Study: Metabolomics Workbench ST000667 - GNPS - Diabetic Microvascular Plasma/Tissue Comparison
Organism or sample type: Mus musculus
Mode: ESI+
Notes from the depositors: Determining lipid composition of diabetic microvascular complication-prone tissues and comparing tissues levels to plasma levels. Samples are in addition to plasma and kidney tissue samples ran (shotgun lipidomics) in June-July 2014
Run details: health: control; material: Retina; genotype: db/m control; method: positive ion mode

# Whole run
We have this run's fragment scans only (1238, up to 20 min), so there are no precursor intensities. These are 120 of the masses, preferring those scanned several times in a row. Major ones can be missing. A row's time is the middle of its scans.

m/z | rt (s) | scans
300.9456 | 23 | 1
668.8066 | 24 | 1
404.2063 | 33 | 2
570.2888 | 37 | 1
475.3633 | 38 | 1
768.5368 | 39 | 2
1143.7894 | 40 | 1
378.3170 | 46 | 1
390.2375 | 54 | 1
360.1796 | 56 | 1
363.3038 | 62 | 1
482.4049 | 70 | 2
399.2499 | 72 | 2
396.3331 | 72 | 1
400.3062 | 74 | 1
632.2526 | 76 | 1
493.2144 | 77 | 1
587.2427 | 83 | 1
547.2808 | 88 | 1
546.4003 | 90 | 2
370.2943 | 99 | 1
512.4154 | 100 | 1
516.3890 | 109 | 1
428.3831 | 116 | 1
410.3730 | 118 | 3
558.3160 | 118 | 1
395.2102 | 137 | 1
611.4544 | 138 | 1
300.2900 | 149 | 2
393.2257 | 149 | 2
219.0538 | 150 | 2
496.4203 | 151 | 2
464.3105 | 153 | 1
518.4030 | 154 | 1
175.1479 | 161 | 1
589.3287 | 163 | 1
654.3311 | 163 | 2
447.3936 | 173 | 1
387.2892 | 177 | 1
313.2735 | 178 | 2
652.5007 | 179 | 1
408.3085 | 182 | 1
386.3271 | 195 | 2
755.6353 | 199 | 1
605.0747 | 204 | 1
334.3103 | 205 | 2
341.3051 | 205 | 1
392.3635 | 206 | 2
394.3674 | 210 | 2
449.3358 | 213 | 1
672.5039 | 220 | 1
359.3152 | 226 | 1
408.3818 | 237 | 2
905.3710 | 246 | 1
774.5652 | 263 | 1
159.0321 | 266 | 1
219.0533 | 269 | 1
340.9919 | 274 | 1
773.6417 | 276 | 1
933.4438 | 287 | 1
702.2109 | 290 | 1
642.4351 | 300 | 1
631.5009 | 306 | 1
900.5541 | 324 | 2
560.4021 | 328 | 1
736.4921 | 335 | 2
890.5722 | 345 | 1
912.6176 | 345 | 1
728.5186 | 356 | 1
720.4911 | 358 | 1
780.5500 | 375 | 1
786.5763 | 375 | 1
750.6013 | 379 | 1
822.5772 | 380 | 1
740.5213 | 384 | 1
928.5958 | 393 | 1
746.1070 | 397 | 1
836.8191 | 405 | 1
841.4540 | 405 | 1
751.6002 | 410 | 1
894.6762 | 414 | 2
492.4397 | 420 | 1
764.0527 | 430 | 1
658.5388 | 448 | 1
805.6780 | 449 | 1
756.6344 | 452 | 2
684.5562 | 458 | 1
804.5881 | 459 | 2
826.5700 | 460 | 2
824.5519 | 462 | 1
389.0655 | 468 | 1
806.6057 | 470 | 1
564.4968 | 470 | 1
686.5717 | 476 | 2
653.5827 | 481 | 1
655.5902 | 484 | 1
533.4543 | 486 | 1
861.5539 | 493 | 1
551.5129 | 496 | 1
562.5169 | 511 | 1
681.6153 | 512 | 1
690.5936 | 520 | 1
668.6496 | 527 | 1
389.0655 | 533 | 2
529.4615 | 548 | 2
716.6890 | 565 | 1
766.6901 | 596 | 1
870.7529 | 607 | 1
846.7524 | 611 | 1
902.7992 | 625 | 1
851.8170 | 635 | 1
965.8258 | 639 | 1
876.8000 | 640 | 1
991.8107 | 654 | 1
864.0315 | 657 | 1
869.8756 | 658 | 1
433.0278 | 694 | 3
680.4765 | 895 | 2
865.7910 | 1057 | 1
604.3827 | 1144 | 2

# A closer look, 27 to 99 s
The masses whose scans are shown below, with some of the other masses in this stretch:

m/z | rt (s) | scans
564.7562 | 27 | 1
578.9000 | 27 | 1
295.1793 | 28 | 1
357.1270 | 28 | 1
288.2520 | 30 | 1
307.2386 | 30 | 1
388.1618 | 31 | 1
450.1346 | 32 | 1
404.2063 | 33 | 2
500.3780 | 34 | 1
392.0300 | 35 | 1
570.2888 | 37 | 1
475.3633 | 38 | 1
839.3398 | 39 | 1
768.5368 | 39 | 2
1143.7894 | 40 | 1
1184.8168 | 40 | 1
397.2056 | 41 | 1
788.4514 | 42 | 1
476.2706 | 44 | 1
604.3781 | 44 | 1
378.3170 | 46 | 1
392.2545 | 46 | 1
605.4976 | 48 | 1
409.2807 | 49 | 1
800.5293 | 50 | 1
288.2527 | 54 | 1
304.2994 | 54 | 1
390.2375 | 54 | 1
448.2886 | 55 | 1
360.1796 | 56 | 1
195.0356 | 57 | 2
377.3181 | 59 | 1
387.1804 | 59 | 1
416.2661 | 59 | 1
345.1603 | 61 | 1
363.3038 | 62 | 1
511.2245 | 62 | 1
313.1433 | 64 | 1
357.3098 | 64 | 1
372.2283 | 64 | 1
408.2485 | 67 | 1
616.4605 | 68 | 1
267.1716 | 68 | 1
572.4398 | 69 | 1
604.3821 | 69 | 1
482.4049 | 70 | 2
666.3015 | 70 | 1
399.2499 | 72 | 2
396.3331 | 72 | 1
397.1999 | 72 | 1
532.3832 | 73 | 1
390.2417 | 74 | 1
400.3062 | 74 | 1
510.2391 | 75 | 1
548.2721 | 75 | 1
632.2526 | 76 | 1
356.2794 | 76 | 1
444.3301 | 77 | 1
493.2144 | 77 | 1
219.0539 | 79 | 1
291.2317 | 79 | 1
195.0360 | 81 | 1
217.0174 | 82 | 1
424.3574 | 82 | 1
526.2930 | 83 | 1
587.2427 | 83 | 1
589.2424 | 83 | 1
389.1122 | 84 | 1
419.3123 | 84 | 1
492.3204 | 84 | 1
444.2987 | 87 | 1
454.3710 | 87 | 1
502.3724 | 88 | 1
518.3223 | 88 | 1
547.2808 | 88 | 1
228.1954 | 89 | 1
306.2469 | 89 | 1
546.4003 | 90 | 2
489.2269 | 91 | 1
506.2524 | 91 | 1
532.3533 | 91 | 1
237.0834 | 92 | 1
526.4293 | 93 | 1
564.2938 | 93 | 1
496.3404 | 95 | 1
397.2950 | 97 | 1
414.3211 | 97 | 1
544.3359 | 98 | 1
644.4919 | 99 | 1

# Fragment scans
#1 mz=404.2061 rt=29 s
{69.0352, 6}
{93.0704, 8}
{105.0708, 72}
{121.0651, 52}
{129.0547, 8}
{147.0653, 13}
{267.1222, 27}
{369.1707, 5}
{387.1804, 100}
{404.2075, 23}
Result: The ion is C22H30NO6+.
Assigned peaks:
93.0704 = C7H9+
105.0708 = C8H9+
121.0651 = C8H9O+
129.0547 = C6H9O3+
147.0653 = C6H11O4+
267.1222 = C14H19O5+
369.1707 = C22H25O5+ (H2O + NH3 lost)
387.1804 = C22H27O6+ (NH3 lost)
404.2075 = precursor

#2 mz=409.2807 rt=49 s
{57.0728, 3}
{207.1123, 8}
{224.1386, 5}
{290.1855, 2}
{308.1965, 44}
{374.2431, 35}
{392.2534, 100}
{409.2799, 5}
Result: Best ion formula, uncertain: C21H37N4O4+.
Assigned peaks:
207.1123 = C11H15N2O2+
224.1386 = C11H18N3O2+
308.1965 = C16H26N3O3+
374.2431 = C21H32N3O3+ (H2O + NH3 lost)
392.2534 = C21H34N3O4+ (NH3 lost)
409.2799 = precursor
Ranked candidates for C21H33N3O4 [M+NH4]+:
CC(C)(C)C(=O)Nc1cc(NC(=O)C(C)(C)C)c(O)c(NC(=O)C(C)(C)C)c1 (in silico), p=0.17
other, p=0.83

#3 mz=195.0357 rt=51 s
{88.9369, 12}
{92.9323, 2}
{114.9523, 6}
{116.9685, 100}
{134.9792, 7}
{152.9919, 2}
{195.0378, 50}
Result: Reads as inorganic or metal-containing ion.

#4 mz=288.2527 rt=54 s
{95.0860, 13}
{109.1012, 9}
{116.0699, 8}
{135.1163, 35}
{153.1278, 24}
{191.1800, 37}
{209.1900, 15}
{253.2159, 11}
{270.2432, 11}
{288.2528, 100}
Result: The ion is C16H34NO3+.
Assigned peaks:
95.0860 = C7H11+
109.1012 = C8H13+
135.1163 = C10H15+
153.1278 = C10H17O+
191.1800 = C14H23+
209.1900 = C14H25O+
253.2159 = C16H29O2+ (H2O + NH3 lost)
270.2432 = C16H32NO2+ (H2O lost)
288.2528 = precursor

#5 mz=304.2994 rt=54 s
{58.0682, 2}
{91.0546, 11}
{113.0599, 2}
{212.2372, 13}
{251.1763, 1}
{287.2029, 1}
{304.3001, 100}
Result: [M]+ of C21H38N: Benzododecinium, CCCCCCCCCCCC[N+](C)(C)Cc1ccccc1, or an isomer much like it. Class: Benzene and substituted derivatives.
Assigned peaks:
91.0546 = C7H7+
212.2372 = C14H30N+ (C7H8 lost)
304.3001 = precursor

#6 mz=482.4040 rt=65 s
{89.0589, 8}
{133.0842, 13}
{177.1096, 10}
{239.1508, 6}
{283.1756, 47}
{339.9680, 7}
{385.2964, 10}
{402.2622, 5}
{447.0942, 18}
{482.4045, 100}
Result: The ion is C25H56NO7+. This scan alone may not settle the call.

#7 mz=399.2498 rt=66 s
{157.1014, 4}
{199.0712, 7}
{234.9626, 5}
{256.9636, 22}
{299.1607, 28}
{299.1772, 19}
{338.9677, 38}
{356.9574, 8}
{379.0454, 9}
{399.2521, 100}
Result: Best ion formula, uncertain: C18H40O7P+.

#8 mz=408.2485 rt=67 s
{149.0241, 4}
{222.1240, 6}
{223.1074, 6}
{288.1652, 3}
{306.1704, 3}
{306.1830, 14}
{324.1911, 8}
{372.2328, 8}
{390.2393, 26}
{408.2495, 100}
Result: Best ion formula, uncertain: C21H34N3O5+.
Assigned peaks:
149.0241 = C8H5O3+
222.1240 = C11H16N3O2+
223.1074 = C11H15N2O3+
306.1704 = C17H24NO4+
324.1911 = C16H26N3O4+ (C5H8O lost)
390.2393 = C21H32N3O4+ (H2O lost)
408.2495 = precursor

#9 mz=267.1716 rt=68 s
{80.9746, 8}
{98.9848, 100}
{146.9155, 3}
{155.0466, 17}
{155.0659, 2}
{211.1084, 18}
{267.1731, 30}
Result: Best structure, with high confidence: Tributyl phosphate, CCCCOP(=O)(OCCCC)OCCCC (C12H27O4P, [M+H]+). Class: Organic phosphoric acids and derivatives.
Assigned peaks:
80.9746 = H2O3P+
98.9848 = H4O4P+
155.0466 = C4H12O4P+
267.1731 = precursor
Ranked candidates for C12H27O4P [M+H]+:
Tributyl phosphate, CCCCOP(=O)(OCCCC)OCCCC, p=0.92
other, p=0.08

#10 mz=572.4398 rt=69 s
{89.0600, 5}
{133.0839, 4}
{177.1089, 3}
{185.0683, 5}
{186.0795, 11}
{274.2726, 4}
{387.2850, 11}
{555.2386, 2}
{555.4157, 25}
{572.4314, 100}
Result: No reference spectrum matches. No formula scored well. Losses from the precursor: NH3 to 555.4157. Fragments with one fitting formula: 89.0600 C4H9O2+. Possible markers: 89.0600 (polyethylene glycol unit).

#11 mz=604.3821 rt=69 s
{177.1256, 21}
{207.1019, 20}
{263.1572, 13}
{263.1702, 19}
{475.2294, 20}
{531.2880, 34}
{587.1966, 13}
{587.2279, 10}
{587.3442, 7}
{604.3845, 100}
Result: The ion is C34H54NO8+. This scan alone may not settle the call.

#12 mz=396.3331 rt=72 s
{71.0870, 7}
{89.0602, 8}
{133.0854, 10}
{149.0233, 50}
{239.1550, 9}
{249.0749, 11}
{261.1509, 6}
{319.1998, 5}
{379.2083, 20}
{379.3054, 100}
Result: Best ion formula, uncertain: C20H46NO6+. This scan alone may not settle the call.
Assigned peaks:
89.0602 = C4H9O2+
133.0854 = C6H13O3+
379.3054 = C20H43O6+ (NH3 lost)
Ranked candidates for C20H42O6 [M+NH4]+:
2-[2-[2-[2-(2-decoxyethoxy)ethoxy]ethoxy]ethoxy]ethanol, CCCCCCCCCCOCCOCCOCCOCCOCCO, p=0.19
CC(C)CCCCCCCOCCOCCOCCOCCOCCO, p=0.06
CCCCCCC(C)CCOCCOCCOCCOCCOCCO, p=0.03
CCCCC(C)CCCCOCCOCCOCCOCCOCCO, p=0.03
CCCCCCCC(C)COCCOCCOCCOCCOCCO, p=0.03
other, p=0.66

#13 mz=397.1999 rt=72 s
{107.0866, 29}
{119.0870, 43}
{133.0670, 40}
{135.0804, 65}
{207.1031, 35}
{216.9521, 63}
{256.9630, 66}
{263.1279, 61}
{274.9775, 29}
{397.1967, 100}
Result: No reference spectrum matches. No formula scored well.

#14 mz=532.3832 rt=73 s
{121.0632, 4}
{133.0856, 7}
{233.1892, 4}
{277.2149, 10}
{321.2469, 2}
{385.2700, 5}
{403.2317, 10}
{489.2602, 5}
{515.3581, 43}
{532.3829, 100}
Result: Tentatively CC(C)(C)CC(C)(C)c1ccc(OCCOCCOCCOCCOCCOCCOCCO)cc1 (C28H50O8, [M+NH4]+). This scan alone may not settle the call.
Assigned peaks:
233.1892 = C16H25O+
403.2317 = C20H35O8+
515.3581 = C28H51O8+ (NH3 lost)
532.3829 = precursor
Ranked candidates for C28H50O8 [M+NH4]+:
CC(C)(C)CC(C)(C)c1ccc(OCCOCCOCCOCCOCCOCCOCCO)cc1, p=0.62
CCCCCC(C)(C)c1ccc(OCCOCCOCCOCCOCCOCCOCCO)cc1, p=0.04
CCCCCCCCc1ccc(OCCOCCOCCOCCOCCOCCOCCO)cc1, p=0.03
other, p=0.31

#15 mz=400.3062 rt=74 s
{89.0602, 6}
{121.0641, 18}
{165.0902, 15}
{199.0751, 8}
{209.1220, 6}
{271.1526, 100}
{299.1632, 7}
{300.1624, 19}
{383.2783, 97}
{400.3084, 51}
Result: The ion is C22H42NO5+. This scan alone may not settle the call.

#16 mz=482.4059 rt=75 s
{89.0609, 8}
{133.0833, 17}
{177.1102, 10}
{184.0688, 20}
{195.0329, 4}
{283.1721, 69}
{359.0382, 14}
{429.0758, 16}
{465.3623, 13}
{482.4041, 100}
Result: Best ion formula, uncertain: C25H56NO7+. This scan alone may not settle the call.

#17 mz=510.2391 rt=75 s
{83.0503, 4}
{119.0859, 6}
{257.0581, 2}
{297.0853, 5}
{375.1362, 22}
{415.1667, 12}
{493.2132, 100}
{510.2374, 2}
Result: Best ion formula, uncertain: C29H37NO5P+. Another ion of the same compound would help confirm this.
Assigned peaks:
119.0859 = C9H11+
375.1362 = C20H24O5P+
415.1667 = C23H28O5P+ (C6H9N lost)
493.2132 = C29H34O5P+ (NH3 lost)
510.2374 = precursor

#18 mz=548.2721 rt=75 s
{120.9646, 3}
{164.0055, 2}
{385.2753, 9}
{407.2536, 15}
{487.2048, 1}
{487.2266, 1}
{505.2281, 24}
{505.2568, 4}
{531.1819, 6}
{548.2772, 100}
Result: Best ion formula, uncertain: C27H44NNaO7P+. This scan alone may not settle the call.

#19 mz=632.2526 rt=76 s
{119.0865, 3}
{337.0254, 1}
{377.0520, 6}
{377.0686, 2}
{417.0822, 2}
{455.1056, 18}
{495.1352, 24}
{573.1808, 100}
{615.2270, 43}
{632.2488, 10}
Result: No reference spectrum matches. Candidate ion formulas, none certain: C32H42NO10S+, score 0.26. Losses from the precursor: NH3 to 615.2270, C3H9N to 573.1808.

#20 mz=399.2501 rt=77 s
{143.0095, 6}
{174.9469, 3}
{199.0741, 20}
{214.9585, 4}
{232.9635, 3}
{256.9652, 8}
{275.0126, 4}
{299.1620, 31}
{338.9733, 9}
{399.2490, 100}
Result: Tentatively Tri(butoxyethyl)phosphate, CCCCOCCOP(=O)(OCCOCCCC)OCCOCCCC or a related isomer (C18H39O7P, [M+H]+). Class: Organic phosphoric acids and derivatives.
Assigned peaks:
199.0741 = C6H16O5P+
299.1620 = C12H28O6P+
399.2490 = precursor
Ranked candidates for C18H39O7P [M+H]+:
Tri(butoxyethyl)phosphate, CCCCOCCOP(=O)(OCCOCCCC)OCCOCCCC, p=0.46
tris[1-(2-methylpropoxy)ethyl] phosphate, CC(C)COC(C)OP(=O)(OC(C)OCC(C)C)OC(C)OCC(C)C, p=0.07
other, p=0.47

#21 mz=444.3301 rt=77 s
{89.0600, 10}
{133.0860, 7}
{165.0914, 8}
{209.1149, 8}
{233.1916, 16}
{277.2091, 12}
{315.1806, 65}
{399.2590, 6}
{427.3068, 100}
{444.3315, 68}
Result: [M+NH4]+ of C24H42O6, probably CC(C)(C)CC(C)(C)c1ccc(OCCOCCOCCOCCOCCO)cc1. Class: Benzene and substituted derivatives.
Assigned peaks:
165.0914 = C10H13O2+
315.1806 = C16H27O6+
427.3068 = C24H43O6+ (NH3 lost)
444.3315 = precursor
Ranked candidates for C24H42O6 [M+NH4]+:
CC(C)(C)CC(C)(C)c1ccc(OCCOCCOCCOCCOCCO)cc1, p=0.73
CCCCCC(C)(C)c1ccc(OCCOCCOCCOCCOCCO)cc1, p=0.05
other, p=0.22

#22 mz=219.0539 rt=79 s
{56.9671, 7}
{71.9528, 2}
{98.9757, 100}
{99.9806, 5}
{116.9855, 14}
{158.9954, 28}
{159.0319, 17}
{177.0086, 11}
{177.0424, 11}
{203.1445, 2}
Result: Reads as metal adduct ion.

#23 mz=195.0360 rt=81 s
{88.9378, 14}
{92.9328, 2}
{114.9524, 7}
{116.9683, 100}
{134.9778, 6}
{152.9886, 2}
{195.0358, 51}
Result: Reads as inorganic or metal-containing ion.

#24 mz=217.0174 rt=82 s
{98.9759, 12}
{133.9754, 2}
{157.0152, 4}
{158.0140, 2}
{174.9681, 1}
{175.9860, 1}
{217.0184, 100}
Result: Probably not a sample metabolite as such: iron adduct ion, FeC10H11NO+.

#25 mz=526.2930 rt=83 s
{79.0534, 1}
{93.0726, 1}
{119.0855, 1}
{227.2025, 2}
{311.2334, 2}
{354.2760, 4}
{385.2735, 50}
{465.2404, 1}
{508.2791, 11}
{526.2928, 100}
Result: Lipid: LPE 22:6 (C27H44NO7P, [M+H]+).
Assigned peaks:
385.2735 = C25H37O3+
526.2928 = precursor

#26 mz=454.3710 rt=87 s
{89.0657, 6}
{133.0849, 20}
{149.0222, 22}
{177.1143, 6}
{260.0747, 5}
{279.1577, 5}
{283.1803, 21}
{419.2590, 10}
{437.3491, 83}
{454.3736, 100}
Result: Best ion formula, uncertain: C23H52NO7+. This scan alone may not settle the call.
Assigned peaks:
437.3491 = C23H49O7+ (NH3 lost)
454.3736 = precursor
Ranked candidates for C23H48O7 [M+NH4]+:
CCCCCCCCCCCOCCOCCOCCOCCOCCOCCO, p=0.25
other, p=0.75

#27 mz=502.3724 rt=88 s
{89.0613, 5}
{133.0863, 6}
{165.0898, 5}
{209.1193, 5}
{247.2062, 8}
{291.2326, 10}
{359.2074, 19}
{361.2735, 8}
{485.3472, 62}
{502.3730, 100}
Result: C27H52NO7+; most likely C27H48O7 as [M+NH4]+. No structure assigned. Class: Benzene and substituted derivatives.
Assigned peaks:
247.2062 = C17H27O+
359.2074 = C18H31O7+
485.3472 = C27H49O7+ (NH3 lost)
502.3730 = precursor
Ranked candidates for C27H48O7 [M+NH4]+:
CCCCCCC(C)(C)c1ccc(OCCOCCOCCOCCOCCOCCO)cc1, p=0.13
CCCCCCCCCc1ccc(OCCOCCOCCOCCOCCOCCO)cc1, p=0.12
other, p=0.75

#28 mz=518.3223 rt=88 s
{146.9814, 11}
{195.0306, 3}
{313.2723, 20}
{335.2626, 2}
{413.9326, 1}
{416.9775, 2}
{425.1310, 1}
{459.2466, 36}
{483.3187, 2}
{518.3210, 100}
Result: A weak lead: LPC 16:0, C24H50NO7P, [M+Na]+. This scan alone may not settle the call.
Assigned peaks:
146.9814 = C2H5NaO4P+
459.2466 = C21H41NaO7P+ (C3H9N lost)
518.3210 = precursor

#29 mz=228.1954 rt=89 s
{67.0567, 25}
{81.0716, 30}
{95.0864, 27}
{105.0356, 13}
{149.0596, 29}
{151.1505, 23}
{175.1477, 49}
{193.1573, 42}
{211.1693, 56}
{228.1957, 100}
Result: Tentatively 1-(heptan-2-ylamino)cyclopentane-1-carboxylic acid, CCCCCC(C)NC1(C(=O)O)CCCC1 (C13H25NO2, [M+H]+).

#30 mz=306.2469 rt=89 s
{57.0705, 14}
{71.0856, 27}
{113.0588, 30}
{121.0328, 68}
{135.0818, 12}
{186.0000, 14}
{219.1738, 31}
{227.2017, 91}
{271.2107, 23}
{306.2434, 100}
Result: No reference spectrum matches. No formula scored well. Losses from the precursor: H2O + NH3 to 271.2107. Fragments with one fitting formula: 71.0856 C5H11+, 57.0705 C4H9+.

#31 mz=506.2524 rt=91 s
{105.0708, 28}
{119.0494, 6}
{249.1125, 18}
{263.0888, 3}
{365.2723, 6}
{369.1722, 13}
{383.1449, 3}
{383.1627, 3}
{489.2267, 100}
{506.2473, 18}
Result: Best ion formula, uncertain: C30H36NO6+.
Assigned peaks:
105.0708 = C8H9+
119.0494 = C8H7O+
249.1125 = C14H17O4+
369.1722 = C25H23NO2+•
489.2267 = C30H33O6+ (NH3 lost)

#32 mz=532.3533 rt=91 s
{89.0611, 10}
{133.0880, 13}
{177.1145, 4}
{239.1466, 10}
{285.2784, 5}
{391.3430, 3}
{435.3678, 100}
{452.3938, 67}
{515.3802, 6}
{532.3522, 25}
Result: Tentatively CCCCCCCCCCCCCCOCCOCCOCCOCCOCCOS(=O)(=O)O or a related isomer (C24H50O9S, [M+NH4]+).
Assigned peaks:
239.1466 = C14H23OS+
285.2784 = C18H37O2+
435.3678 = C24H51O6+ (H3NO3S lost)
532.3522 = precursor

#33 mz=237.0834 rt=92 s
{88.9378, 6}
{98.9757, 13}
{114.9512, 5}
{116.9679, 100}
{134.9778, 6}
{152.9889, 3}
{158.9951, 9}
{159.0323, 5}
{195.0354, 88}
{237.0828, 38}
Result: Reads as inorganic or metal-containing ion.

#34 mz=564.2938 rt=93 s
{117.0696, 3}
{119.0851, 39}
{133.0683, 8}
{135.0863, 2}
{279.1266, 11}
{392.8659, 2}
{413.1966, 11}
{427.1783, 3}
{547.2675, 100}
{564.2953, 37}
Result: Best ion formula, uncertain: C33H42NO7+.
Assigned peaks:
119.0851 = C9H11+
279.1266 = C18H17NO2+•
413.1966 = C24H29O6+
547.2675 = C33H39O7+ (NH3 lost)
564.2953 = precursor

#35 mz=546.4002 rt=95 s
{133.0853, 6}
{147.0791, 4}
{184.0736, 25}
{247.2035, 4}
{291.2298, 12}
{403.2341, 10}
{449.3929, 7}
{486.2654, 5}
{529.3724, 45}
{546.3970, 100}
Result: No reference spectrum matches. No formula scored well.

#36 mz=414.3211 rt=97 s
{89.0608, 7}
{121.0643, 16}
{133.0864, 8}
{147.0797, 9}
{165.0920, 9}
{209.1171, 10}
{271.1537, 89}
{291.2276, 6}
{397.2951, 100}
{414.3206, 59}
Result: C23H44NO5+; most likely C23H40O5 as [M+NH4]+. No structure assigned.
Assigned peaks:
121.0643 = C8H9O+
147.0797 = C10H11O+
165.0920 = C10H13O2+
209.1171 = C12H17O3+
271.1537 = C14H23O5+
397.2951 = C23H41O5+ (NH3 lost)
414.3206 = precursor

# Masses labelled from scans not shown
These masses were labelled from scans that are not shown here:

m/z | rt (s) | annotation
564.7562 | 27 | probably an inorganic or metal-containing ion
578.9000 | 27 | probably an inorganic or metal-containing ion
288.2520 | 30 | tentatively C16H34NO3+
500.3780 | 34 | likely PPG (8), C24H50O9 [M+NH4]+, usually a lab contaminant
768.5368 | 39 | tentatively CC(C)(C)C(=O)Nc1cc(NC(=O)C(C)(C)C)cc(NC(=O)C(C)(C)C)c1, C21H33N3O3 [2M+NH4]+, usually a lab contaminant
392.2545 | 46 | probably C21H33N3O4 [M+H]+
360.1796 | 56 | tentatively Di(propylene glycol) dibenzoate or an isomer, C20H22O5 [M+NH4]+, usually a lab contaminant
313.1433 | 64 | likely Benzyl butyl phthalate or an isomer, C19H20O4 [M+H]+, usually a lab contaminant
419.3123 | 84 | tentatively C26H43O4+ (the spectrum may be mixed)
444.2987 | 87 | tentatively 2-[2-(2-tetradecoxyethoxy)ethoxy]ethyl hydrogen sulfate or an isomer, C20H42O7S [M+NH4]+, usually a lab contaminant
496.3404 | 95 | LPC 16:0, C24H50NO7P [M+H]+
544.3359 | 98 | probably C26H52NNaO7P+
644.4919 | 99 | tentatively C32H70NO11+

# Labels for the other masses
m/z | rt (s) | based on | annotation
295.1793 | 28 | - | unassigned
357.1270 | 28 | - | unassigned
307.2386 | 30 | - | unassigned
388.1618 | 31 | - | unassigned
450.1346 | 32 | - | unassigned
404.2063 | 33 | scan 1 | C22H30NO6+
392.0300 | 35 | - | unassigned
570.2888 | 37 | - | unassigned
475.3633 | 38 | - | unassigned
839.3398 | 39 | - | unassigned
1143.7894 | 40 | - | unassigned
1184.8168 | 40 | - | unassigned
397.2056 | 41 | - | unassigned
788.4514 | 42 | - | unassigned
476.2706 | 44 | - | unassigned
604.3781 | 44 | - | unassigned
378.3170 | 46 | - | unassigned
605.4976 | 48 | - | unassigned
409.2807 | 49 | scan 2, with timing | probably [M+NH4]+ of the molecule that gives 392.2545 (C21H33N3O4)
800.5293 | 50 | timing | probably [2M+NH4]+ of the molecule that gives 392.2545 (C21H33N3O4)
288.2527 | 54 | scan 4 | C16H34NO3+
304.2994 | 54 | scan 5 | Benzododecinium or an isomer, C21H38N [M]+, usually a lab contaminant
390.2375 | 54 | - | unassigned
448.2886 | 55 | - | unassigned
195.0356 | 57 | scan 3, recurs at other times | probably an inorganic or metal-containing ion (perhaps background, or a peak's tail)
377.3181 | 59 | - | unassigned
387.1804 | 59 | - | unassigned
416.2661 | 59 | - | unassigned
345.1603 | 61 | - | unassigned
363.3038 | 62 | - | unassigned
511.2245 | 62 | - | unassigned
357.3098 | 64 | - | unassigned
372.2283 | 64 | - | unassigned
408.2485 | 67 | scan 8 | tentatively C21H34N3O5+
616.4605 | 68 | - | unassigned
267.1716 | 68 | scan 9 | Tributyl phosphate, C12H27O4P [M+H]+, usually a lab contaminant
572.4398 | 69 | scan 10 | unassigned
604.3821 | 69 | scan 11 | probably C34H54NO8+
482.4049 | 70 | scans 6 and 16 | probably C25H56NO7+
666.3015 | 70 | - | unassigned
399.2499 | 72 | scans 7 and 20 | tentatively Tri(butoxyethyl)phosphate or an isomer, C18H39O7P [M+H]+, usually a lab contaminant
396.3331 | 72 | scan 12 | tentatively C20H46NO6+
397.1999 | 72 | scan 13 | unassigned
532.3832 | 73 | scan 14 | tentatively CC(C)(C)CC(C)(C)c1ccc(OCCOCCOCCOCCOCCOCCOCCO)cc1, C28H50O8 [M+NH4]+, usually a lab contaminant
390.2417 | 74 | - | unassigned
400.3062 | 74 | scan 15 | probably C22H42NO5+
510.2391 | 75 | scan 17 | tentatively C29H37NO5P+
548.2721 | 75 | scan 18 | tentatively C27H44NNaO7P+
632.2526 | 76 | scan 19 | unassigned
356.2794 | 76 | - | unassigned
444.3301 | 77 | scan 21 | likely CC(C)(C)CC(C)(C)c1ccc(OCCOCCOCCOCCOCCO)cc1, C24H42O6 [M+NH4]+, usually a lab contaminant
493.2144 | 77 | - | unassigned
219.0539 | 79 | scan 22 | probably a metal adduct ion
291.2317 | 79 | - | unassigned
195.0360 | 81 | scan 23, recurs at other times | probably an inorganic or metal-containing ion (perhaps background, or a peak's tail)
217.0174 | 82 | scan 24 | probably an iron adduct ion
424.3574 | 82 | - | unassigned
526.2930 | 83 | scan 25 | LPE 22:6, C27H44NO7P [M+H]+
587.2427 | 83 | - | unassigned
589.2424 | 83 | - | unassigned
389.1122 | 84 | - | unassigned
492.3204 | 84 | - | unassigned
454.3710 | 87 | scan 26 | tentatively C23H52NO7+
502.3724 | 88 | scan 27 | probably C27H48O7 [M+NH4]+, in a PEG-type series, so probably a contaminant
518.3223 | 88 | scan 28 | tentatively LPC 16:0, C24H50NO7P [M+Na]+
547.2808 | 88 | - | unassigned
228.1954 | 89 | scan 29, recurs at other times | tentatively 1-(heptan-2-ylamino)cyclopentane-1-carboxylic acid, C13H25NO2 [M+H]+ (perhaps background, or a peak's tail)
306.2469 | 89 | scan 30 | unassigned
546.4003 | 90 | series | probably an ethoxylated polymer, one of a series with steps of C2H4O
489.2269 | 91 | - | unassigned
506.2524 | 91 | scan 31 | tentatively C30H36NO6+
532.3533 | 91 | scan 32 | tentatively CCCCCCCCCCCCCCOCCOCCOCCOCCOCCOS(=O)(=O)O or an isomer, C24H50O9S [M+NH4]+, usually a lab contaminant
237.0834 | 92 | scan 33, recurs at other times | probably an inorganic or metal-containing ion (perhaps background, or a peak's tail)
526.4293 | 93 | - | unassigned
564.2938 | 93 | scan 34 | tentatively C33H42NO7+
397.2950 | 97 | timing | probably [M+H]+ of the molecule that gives 414.3211 (C23H40O5), in a PEG-type series, so probably a contaminant
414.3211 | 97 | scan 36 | probably C23H40O5 [M+NH4]+, in a PEG-type series, so probably a contaminant

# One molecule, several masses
- At 46 s, 3 masses probably come from one molecule, C21H33N3O4: 392.2545 [M+H]+, 409.2807 [M+NH4]+ and 800.5293 [2M+NH4]+.
- At 97 s, 2 masses probably come from one molecule, C23H40O5, in a PEG-type series, so probably a contaminant: 414.3211 [M+NH4]+ and 397.2950 [M+H]+.